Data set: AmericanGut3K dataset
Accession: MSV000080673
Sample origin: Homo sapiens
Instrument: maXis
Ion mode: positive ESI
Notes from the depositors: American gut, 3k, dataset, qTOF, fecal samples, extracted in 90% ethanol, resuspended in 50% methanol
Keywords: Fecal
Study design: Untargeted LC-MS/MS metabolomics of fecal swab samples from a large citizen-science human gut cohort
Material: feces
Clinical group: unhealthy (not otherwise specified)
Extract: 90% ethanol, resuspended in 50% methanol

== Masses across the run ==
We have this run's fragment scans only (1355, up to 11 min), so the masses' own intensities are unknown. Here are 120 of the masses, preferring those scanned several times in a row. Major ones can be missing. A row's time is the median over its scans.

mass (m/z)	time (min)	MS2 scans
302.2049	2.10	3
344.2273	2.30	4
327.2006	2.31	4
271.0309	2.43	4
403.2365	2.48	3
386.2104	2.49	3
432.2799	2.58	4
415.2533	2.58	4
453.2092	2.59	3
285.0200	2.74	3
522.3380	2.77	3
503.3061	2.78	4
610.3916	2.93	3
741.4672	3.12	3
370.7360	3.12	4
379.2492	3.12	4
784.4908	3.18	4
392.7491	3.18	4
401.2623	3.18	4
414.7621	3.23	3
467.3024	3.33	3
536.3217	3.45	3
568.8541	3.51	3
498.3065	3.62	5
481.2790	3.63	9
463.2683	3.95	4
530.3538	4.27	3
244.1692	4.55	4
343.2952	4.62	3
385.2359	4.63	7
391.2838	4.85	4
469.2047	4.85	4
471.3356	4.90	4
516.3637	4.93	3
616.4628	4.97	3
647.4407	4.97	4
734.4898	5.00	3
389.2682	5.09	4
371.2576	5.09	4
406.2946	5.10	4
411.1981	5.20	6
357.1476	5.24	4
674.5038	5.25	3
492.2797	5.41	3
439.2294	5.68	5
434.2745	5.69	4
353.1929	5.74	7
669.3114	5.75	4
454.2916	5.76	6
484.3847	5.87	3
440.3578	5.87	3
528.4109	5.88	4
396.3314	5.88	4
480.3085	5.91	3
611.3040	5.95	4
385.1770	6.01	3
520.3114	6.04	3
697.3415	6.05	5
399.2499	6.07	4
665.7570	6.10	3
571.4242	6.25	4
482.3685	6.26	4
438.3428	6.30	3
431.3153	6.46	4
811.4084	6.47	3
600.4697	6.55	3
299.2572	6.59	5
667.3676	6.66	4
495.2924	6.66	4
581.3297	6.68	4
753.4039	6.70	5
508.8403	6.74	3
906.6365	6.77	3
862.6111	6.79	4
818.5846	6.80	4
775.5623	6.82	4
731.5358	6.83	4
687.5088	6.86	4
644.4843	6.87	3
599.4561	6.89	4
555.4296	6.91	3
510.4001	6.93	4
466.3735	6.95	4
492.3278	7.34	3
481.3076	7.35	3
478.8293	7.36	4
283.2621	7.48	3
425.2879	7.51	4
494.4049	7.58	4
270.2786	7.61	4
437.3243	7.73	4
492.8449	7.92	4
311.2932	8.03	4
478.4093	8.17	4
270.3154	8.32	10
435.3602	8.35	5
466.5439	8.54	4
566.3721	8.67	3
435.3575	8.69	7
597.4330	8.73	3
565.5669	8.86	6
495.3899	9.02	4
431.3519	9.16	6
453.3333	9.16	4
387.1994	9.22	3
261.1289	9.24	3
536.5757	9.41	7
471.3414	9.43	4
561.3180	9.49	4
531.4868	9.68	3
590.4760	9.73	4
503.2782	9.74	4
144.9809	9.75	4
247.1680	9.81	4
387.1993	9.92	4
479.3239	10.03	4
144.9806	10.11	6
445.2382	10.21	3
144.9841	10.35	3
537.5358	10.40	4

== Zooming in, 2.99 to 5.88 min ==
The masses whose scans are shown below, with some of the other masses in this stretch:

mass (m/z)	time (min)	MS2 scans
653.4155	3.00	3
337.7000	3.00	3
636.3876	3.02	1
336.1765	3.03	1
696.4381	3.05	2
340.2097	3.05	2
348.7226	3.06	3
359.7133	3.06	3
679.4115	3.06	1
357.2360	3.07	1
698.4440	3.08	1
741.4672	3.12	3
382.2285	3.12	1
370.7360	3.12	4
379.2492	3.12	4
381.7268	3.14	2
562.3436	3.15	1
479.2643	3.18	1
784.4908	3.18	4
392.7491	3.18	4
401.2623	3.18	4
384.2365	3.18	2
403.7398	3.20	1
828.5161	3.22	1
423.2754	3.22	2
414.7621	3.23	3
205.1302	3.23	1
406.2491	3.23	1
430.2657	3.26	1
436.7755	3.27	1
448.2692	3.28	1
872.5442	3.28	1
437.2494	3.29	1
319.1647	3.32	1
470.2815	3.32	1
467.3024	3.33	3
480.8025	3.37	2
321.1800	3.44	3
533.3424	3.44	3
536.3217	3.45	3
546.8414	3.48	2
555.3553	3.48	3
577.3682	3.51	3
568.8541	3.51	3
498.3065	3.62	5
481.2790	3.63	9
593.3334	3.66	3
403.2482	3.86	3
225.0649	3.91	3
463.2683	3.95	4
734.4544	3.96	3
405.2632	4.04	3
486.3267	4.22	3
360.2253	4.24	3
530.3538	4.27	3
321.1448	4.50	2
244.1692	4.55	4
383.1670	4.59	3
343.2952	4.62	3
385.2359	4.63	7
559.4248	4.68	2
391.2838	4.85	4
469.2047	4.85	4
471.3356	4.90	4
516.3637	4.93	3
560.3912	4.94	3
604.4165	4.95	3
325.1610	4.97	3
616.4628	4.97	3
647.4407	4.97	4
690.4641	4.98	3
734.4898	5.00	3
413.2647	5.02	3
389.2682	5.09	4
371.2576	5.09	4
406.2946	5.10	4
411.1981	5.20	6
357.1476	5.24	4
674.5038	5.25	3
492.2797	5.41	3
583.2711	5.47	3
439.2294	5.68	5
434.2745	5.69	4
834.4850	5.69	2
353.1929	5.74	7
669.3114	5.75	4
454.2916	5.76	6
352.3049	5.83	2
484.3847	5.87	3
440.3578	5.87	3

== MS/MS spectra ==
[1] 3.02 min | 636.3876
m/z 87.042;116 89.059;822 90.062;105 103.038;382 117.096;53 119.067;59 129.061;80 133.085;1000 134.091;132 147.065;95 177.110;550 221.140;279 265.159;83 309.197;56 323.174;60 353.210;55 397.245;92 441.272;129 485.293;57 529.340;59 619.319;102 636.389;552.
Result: By mass alone: 103.038 C4H7O3+, 89.059 C4H9O2+. Often a marker: 89.059 (polyethylene glycol unit); isomers are possible.

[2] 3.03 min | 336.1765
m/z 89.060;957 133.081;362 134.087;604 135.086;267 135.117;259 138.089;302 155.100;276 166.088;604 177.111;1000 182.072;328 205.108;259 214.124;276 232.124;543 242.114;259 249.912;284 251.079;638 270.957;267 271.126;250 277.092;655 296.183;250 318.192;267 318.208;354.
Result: By mass alone: 135.117 C10H15+, 89.060 C4H9O2+. Often a marker: 89.060 (polyethylene glycol unit); isomers are possible.

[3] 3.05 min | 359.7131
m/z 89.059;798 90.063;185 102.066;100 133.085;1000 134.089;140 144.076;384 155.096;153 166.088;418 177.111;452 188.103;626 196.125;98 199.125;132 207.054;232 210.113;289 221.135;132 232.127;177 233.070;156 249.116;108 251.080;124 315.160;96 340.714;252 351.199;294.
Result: By mass alone: 144.076 C5H10N3O2+, 102.066 C3H8N3O+, 89.059 C4H9O2+. Often a marker: 89.059 (polyethylene glycol unit); isomers are possible.

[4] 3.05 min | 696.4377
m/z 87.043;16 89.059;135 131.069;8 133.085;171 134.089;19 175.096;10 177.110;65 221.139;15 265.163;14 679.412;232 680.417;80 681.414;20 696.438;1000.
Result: Likely HO-PEG15-OH, OCCOCCOCCOCCOCCOCCOCCOCCOCCOCCOCCOCCOCCOCCOCCO (C30H62O16, [M+NH4]+). (p = 0.76). Likely class: Organooxygen compounds.
Assigned peaks: m/z 696.438 C30H66NO16+ (precursor) | m/z 679.412 C30H63O16+ | m/z 265.163 C12H25O6+ (piece *CCOCCOCCOCCOCCOCCO) | m/z 221.139 C10H21O5+ (piece *CCOCCOCCOCCOCCO) | m/z 175.096 C8H15O4+ | m/z 89.059 C4H9O2+ (piece *CCOCCO) | m/z 87.043 C4H7O2+
Ranked candidates for C30H62O16 [M+NH4]+: 0.76 HO-PEG15-OH, OCCOCCOCCOCCOCCOCCOCCOCCOCCOCCOCCOCCOCCOCCOCCO | 0.24 none of these

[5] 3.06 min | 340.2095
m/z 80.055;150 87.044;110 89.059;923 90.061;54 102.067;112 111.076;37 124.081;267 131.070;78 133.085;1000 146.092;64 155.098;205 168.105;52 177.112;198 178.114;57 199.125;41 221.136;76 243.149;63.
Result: Ranked ion formulas (unconfirmed): C18H30NO5+, score 0.16. By mass alone: 146.092 C5H12N3O2+, 89.059 C4H9O2+, 87.044 C4H7O2+. Often a marker: 89.059 (polyethylene glycol unit); isomers are possible.

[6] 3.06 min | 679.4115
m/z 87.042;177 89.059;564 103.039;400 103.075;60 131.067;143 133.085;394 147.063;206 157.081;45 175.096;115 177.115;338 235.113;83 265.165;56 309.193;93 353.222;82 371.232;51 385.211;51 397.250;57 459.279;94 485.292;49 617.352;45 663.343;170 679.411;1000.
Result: Comes out with scan 4, and the two masses fit one molecule, C30H62O16, as [M+NH4]+ there and [M+H]+ here. Likely HO-PEG15-OH, OCCOCCOCCOCCOCCOCCOCCOCCOCCOCCOCCOCCOCCOCCOCCO (C30H62O16, [M+H]+). (p = 0.83).
Assigned peaks: m/z 679.411 C30H63O16+ (precursor) | m/z 485.292 C22H45O11+ (piece *CCOCCOCCOCCOCCOCCOCCOCCOCCOCCOCCO) | m/z 459.279 C20H43O11+ (piece *OCCOCCOCCOCCOCCOCCOCCOCCOCCOCCO) | m/z 265.165 C12H25O6+ (piece *CCOCCOCCOCCOCCOCCO) | m/z 175.096 C8H15O4+ | m/z 133.085 C6H13O3+ (piece *CCOCCOCCO) | m/z 103.075 C5H11O2+ | m/z 103.039 C4H7O3+ | m/z 89.059 C4H9O2+ (piece *CCOCCO)
Ranked candidates for C30H62O16 [M+H]+: 0.83 HO-PEG15-OH, OCCOCCOCCOCCOCCOCCOCCOCCOCCOCCOCCOCCOCCOCCOCCO | 0.17 none of these

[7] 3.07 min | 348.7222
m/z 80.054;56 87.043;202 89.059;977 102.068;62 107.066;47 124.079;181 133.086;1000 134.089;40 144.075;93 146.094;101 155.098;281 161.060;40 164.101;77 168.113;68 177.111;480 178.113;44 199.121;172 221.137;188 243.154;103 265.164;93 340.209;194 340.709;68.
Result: By mass alone: 89.059 C4H9O2+, 87.043 C4H7O2+. Often a marker: 89.059 (polyethylene glycol unit); isomers are possible.

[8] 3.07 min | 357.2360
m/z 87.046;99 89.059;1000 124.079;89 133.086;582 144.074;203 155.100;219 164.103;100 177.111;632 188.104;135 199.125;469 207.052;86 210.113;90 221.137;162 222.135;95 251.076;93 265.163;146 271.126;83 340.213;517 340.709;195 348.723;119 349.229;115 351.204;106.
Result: By mass alone: 89.059 C4H9O2+. Often a marker: 89.059 (polyethylene glycol unit); isomers are possible.

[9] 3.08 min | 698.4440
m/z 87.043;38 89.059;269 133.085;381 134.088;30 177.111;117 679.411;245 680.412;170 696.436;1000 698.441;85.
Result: [M+NH4]+ of C30H62O16; best candidate, uncertain: HO-PEG15-OH, OCCOCCOCCOCCOCCOCCOCCOCCOCCOCCOCCOCCOCCOCCOCCO. The selected precursor is its M+2 isotope peak. (p = 0.56)

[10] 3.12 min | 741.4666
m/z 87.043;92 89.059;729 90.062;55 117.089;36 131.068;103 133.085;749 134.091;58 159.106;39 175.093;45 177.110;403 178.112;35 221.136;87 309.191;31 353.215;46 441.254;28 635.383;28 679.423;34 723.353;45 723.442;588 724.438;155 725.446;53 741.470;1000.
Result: Losses from the precursor: NH3 to 724.438. By mass alone: 89.059 C4H9O2+, 87.043 C4H7O2+. Often a marker: 89.059 (polyethylene glycol unit); isomers are possible.

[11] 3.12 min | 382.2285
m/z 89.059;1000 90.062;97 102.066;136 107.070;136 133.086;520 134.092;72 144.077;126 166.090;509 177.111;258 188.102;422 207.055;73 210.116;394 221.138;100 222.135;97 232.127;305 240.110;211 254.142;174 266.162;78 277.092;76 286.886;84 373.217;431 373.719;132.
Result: By mass alone: 133.086 C6H13O3+, 107.070 C4H11O3+, 89.059 C4H9O2+. Often a marker: 133.086 (polyethylene glycol unit), 89.059 (polyethylene glycol unit); isomers are possible.

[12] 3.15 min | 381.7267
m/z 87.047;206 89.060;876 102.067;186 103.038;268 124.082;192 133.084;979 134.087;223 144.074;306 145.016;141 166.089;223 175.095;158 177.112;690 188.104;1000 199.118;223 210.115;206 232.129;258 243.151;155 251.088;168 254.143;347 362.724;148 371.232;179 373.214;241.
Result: By mass alone: 103.038 C4H7O3+, 89.060 C4H9O2+. Often a marker: 89.060 (polyethylene glycol unit); isomers are possible.

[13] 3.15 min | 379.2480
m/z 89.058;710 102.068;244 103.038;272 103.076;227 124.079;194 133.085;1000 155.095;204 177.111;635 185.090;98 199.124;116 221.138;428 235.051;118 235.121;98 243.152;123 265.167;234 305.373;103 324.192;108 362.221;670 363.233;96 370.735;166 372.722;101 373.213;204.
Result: Best ion formula, uncertain: C22H35O5+. A better scan would help confirm this.

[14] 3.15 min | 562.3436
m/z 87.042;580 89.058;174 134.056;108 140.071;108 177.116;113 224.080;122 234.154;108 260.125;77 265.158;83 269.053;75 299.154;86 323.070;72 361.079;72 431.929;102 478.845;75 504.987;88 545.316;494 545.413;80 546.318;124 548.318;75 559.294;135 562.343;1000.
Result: Composition C24H52NO13+; not identified further. A better scan would help confirm this.

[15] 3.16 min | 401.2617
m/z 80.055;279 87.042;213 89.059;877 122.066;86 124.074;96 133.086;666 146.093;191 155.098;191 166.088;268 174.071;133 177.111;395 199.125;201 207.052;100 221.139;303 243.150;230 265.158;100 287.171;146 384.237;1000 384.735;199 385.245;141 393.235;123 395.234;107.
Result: By mass alone: 133.086 C6H13O3+, 89.059 C4H9O2+. Often a marker: 133.086 (polyethylene glycol unit), 89.059 (polyethylene glycol unit); isomers are possible.

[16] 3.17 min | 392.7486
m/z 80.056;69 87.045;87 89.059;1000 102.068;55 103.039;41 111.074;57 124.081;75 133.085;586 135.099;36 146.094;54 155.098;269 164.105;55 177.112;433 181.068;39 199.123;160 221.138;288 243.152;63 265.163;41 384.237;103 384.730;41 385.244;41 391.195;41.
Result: By mass alone: 89.059 C4H9O2+, 87.045 C4H7O2+. Often a marker: 89.059 (polyethylene glycol unit); isomers are possible.

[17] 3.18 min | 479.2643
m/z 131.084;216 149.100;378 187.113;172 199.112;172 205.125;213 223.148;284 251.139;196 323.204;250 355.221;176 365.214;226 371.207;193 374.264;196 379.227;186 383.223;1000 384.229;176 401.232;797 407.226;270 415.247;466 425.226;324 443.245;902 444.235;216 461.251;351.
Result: Composition C26H39O8+; not identified further.

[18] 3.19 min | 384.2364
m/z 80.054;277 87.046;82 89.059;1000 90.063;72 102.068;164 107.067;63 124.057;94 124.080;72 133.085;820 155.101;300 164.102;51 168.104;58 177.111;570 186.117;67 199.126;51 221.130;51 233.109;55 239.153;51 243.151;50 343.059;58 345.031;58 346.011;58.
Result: Best ion formula, uncertain: C20H34NO6+. A better scan would help confirm this. (p = 0.77).
Assigned peaks: m/z 177.111 C8H17O4+ | m/z 133.085 C6H13O3+ | m/z 89.059 C4H9O2+

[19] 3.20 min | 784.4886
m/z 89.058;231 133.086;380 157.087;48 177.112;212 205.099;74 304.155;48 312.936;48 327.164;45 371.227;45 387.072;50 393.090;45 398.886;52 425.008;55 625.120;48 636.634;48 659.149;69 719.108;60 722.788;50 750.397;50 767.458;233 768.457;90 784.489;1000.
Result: Best ion formula, uncertain: C34H74NO18+.

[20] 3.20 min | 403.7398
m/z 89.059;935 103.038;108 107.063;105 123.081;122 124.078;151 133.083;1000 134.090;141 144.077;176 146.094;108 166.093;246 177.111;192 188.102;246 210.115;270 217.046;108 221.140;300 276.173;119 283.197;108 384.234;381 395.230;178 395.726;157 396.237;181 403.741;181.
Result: By mass alone: 123.081 C8H11O+, 103.038 C4H7O3+, 89.059 C4H9O2+. Often a marker: 89.059 (polyethylene glycol unit); isomers are possible.

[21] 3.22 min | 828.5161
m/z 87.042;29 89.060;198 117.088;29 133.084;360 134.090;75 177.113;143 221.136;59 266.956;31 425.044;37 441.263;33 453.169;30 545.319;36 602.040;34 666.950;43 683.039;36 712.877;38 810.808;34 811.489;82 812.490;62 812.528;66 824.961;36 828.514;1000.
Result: Best ion formula, uncertain: C36H78NO19+.

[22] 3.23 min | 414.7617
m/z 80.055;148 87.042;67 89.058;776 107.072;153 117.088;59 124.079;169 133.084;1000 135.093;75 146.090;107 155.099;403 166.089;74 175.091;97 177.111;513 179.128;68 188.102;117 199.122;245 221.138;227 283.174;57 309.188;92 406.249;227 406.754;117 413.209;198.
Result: No annotation.

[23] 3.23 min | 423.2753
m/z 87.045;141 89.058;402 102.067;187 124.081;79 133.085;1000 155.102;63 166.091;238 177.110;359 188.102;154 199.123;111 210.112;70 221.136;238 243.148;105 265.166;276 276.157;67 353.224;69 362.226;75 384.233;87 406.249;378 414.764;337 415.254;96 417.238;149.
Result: Losses from the precursor: NH3 to 406.249. By mass alone: 87.045 C4H7O2+.

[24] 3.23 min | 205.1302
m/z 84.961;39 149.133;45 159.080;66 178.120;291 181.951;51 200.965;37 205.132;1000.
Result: Composition C10H18N2NaO+; not identified further. A better scan would help confirm this. (p = 0.90).
Assigned peaks: m/z 205.132 C10H18N2NaO+ (precursor) | m/z 178.120 C9H17NNaO+

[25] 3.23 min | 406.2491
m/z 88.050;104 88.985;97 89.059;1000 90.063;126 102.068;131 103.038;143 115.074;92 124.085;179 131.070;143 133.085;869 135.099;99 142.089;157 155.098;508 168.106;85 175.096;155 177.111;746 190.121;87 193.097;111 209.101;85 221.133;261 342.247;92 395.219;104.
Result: By mass alone: 103.038 C4H7O3+, 89.059 C4H9O2+. Often a marker: 89.059 (polyethylene glycol unit); isomers are possible.

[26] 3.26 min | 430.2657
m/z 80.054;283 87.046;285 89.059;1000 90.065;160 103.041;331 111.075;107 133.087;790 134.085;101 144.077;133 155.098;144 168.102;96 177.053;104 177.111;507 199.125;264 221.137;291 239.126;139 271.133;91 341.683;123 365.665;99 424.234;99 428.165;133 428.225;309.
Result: Best ion formula, uncertain: C18H40NO10+.

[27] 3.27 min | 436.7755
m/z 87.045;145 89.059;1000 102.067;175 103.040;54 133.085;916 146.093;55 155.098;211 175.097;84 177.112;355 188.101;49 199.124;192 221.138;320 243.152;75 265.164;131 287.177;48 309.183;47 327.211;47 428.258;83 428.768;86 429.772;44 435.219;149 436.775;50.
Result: By mass alone: 103.040 C4H7O3+, 89.059 C4H9O2+, 87.045 C4H7O2+. Often a marker: 89.059 (polyethylene glycol unit); isomers are possible.

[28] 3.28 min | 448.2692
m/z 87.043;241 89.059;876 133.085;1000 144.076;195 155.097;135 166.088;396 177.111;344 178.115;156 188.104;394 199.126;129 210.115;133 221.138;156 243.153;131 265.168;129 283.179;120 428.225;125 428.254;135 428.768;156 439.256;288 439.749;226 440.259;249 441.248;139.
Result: By mass alone: 144.076 C5H10N3O2+, 89.059 C4H9O2+, 87.043 C4H7O2+. Often a marker: 89.059 (polyethylene glycol unit); isomers are possible.

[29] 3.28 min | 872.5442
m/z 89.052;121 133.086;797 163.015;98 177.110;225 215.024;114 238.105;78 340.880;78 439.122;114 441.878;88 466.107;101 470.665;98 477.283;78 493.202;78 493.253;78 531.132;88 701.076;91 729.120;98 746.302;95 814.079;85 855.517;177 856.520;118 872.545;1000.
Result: Best ion formula, uncertain: C38H82NO20+. A better scan would help confirm this.

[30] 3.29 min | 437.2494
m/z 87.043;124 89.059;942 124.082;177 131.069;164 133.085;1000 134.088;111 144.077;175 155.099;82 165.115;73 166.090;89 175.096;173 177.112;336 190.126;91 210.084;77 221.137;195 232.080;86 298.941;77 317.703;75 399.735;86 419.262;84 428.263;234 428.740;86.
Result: By mass alone: 89.059 C4H9O2+, 87.043 C4H7O2+. Often a marker: 89.059 (polyethylene glycol unit); isomers are possible.

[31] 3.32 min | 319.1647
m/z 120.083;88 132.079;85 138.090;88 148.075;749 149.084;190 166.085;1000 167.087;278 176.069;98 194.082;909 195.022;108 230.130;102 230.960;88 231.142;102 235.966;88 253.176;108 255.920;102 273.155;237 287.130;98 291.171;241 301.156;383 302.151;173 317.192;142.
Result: Composition C17H23N2O4+; not identified further. A better scan would help confirm this.

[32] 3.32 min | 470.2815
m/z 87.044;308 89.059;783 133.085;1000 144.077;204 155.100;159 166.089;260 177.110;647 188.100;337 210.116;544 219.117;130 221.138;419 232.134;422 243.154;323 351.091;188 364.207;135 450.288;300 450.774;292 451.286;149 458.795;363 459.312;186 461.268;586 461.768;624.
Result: By mass alone: 89.059 C4H9O2+, 87.044 C4H7O2+. Often a marker: 89.059 (polyethylene glycol unit); isomers are possible.

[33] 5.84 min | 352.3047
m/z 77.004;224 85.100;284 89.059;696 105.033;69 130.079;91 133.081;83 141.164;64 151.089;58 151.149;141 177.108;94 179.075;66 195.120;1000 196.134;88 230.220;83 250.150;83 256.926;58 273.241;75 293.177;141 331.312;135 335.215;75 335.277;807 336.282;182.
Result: Best ion formula, uncertain: C18H42NO5+. A better scan would help confirm this. (p = 0.73).
Assigned peaks: m/z 335.277 C18H39O5+ | m/z 273.241 C16H33O3+ | m/z 151.149 C11H19+ | m/z 141.164 C10H21+ | m/z 85.100 C6H13+
Ranked candidates for C18H38O5 [M+NH4]+: 0.27 2-[2-[2-(2-decoxyethoxy)ethoxy]ethoxy]ethanol, CCCCCCCCCCOCCOCCOCCOCCO | 0.73 none of these

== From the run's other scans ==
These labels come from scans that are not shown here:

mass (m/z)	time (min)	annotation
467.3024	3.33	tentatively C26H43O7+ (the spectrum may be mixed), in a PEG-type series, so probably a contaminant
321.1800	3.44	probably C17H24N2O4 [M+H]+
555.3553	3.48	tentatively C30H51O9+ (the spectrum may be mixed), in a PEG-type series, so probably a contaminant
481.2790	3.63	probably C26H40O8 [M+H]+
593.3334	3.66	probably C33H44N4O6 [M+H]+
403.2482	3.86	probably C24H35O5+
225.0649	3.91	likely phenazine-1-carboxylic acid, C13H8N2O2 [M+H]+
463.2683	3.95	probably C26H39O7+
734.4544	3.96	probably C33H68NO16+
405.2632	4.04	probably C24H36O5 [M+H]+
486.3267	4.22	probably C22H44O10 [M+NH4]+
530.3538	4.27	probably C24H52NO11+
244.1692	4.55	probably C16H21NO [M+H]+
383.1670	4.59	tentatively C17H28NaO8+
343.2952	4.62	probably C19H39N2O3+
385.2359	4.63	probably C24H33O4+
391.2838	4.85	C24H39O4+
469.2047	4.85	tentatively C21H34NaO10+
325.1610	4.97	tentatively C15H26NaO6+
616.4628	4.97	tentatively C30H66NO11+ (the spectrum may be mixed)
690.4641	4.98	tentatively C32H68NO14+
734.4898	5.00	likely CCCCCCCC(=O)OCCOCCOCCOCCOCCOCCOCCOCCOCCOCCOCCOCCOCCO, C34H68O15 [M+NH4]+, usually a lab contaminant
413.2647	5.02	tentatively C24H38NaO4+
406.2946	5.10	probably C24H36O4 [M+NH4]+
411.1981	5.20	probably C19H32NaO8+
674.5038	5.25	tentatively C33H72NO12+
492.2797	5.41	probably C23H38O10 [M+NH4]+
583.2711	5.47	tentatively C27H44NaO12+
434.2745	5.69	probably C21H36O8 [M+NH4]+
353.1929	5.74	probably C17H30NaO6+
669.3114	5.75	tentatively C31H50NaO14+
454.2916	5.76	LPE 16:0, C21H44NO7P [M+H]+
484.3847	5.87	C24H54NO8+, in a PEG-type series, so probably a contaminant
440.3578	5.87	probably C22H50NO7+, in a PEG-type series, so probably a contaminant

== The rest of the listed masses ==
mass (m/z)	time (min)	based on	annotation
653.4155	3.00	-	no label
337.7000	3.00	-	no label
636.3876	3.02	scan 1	no label
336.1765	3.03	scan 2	no label
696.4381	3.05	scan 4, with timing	probably [M+NH4]+ of the molecule that gives 679.4115 (likely HO-PEG15-OH), usually a lab contaminant
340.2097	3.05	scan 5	no label
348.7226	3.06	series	probably an ethoxylated polymer, one of a series 44.026 Da apart in neutral mass
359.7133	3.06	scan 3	no label
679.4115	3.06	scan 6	likely HO-PEG15-OH, C30H62O16 [M+H]+, usually a lab contaminant
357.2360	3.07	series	probably an ethoxylated polymer, one of a series 44.026 Da apart in neutral mass
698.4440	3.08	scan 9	perhaps an isotope peak of C30H66NO16+
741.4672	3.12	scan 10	no label
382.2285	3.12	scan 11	no label
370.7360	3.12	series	probably an ethoxylated polymer, one of a series 44.026 Da apart in neutral mass
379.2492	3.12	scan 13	tentatively C22H35O5+, in a PEG-type series, so probably a contaminant
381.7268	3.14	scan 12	no label
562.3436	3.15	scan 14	probably C24H52NO13+
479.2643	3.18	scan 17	probably C26H39O8+
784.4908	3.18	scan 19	tentatively C34H74NO18+
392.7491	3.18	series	probably an ethoxylated polymer, one of a series 44.026 Da apart in neutral mass
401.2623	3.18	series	probably an ethoxylated polymer, one of a series 44.026 Da apart in neutral mass
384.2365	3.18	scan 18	tentatively C20H34NO6+
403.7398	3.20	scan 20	no label
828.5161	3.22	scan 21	tentatively C36H78NO19+
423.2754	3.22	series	probably an ethoxylated polymer, one of a series 44.026 Da apart in neutral mass
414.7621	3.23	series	probably an ethoxylated polymer, one of a series 44.026 Da apart in neutral mass
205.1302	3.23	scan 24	probably C10H18N2NaO+
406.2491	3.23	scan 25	no label
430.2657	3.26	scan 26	tentatively C18H40NO10+
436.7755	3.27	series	probably an ethoxylated polymer, one of a series 44.026 Da apart in neutral mass
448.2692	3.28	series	probably an ethoxylated polymer, one of a series 44.026 Da apart in neutral mass
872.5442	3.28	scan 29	tentatively C38H82NO20+
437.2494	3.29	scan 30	no label
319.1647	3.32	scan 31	probably C17H23N2O4+
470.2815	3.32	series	probably an ethoxylated polymer, one of a series 44.026 Da apart in neutral mass
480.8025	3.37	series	probably an ethoxylated polymer, one of a series 44.026 Da apart in neutral mass
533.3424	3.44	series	probably an ethoxylated polymer, one of a series 44.026 Da apart in neutral mass
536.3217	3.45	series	probably an ethoxylated polymer, one of a series 44.026 Da apart in neutral mass
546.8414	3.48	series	probably an ethoxylated polymer, one of a series 44.026 Da apart in neutral mass
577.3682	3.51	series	probably an ethoxylated polymer, one of a series 44.026 Da apart in neutral mass
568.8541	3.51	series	probably an ethoxylated polymer, one of a series 44.026 Da apart in neutral mass
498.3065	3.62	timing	probably [M+NH4]+ of the molecule that gives 481.2790 (C26H40O8)
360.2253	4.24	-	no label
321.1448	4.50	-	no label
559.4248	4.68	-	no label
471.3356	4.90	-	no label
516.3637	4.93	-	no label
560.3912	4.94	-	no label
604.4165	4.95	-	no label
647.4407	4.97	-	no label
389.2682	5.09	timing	probably [M+H]+ of the molecule that gives 406.2946 (C24H36O4)
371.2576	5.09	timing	probably [M+H-H2O]+ of the molecule that gives 406.2946 (C24H36O4)
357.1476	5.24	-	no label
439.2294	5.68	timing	probably [M+Na]+ of the molecule that gives 434.2745 (C21H36O8)
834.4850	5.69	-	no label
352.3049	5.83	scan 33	tentatively C18H42NO5+, in a PEG-type series, so probably a contaminant

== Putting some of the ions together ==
- At 3.06 min, 2 masses probably come from one molecule, likely HO-PEG15-OH (C30H62O16), usually a lab contaminant: 679.4115 [M+H]+ and 696.4381 [M+NH4]+.
- At 3.63 min, 2 masses probably come from one molecule, C26H40O8: 481.2790 [M+H]+ and 498.3065 [M+NH4]+.
- At 5.10 min, 3 masses probably come from one molecule, C24H36O4: 406.2946 [M+NH4]+, 389.2682 [M+H]+ and 371.2576 [M+H-H2O]+.
- At 5.69 min, 2 masses probably come from one molecule, C21H36O8: 434.2745 [M+NH4]+ and 439.2294 [M+Na]+.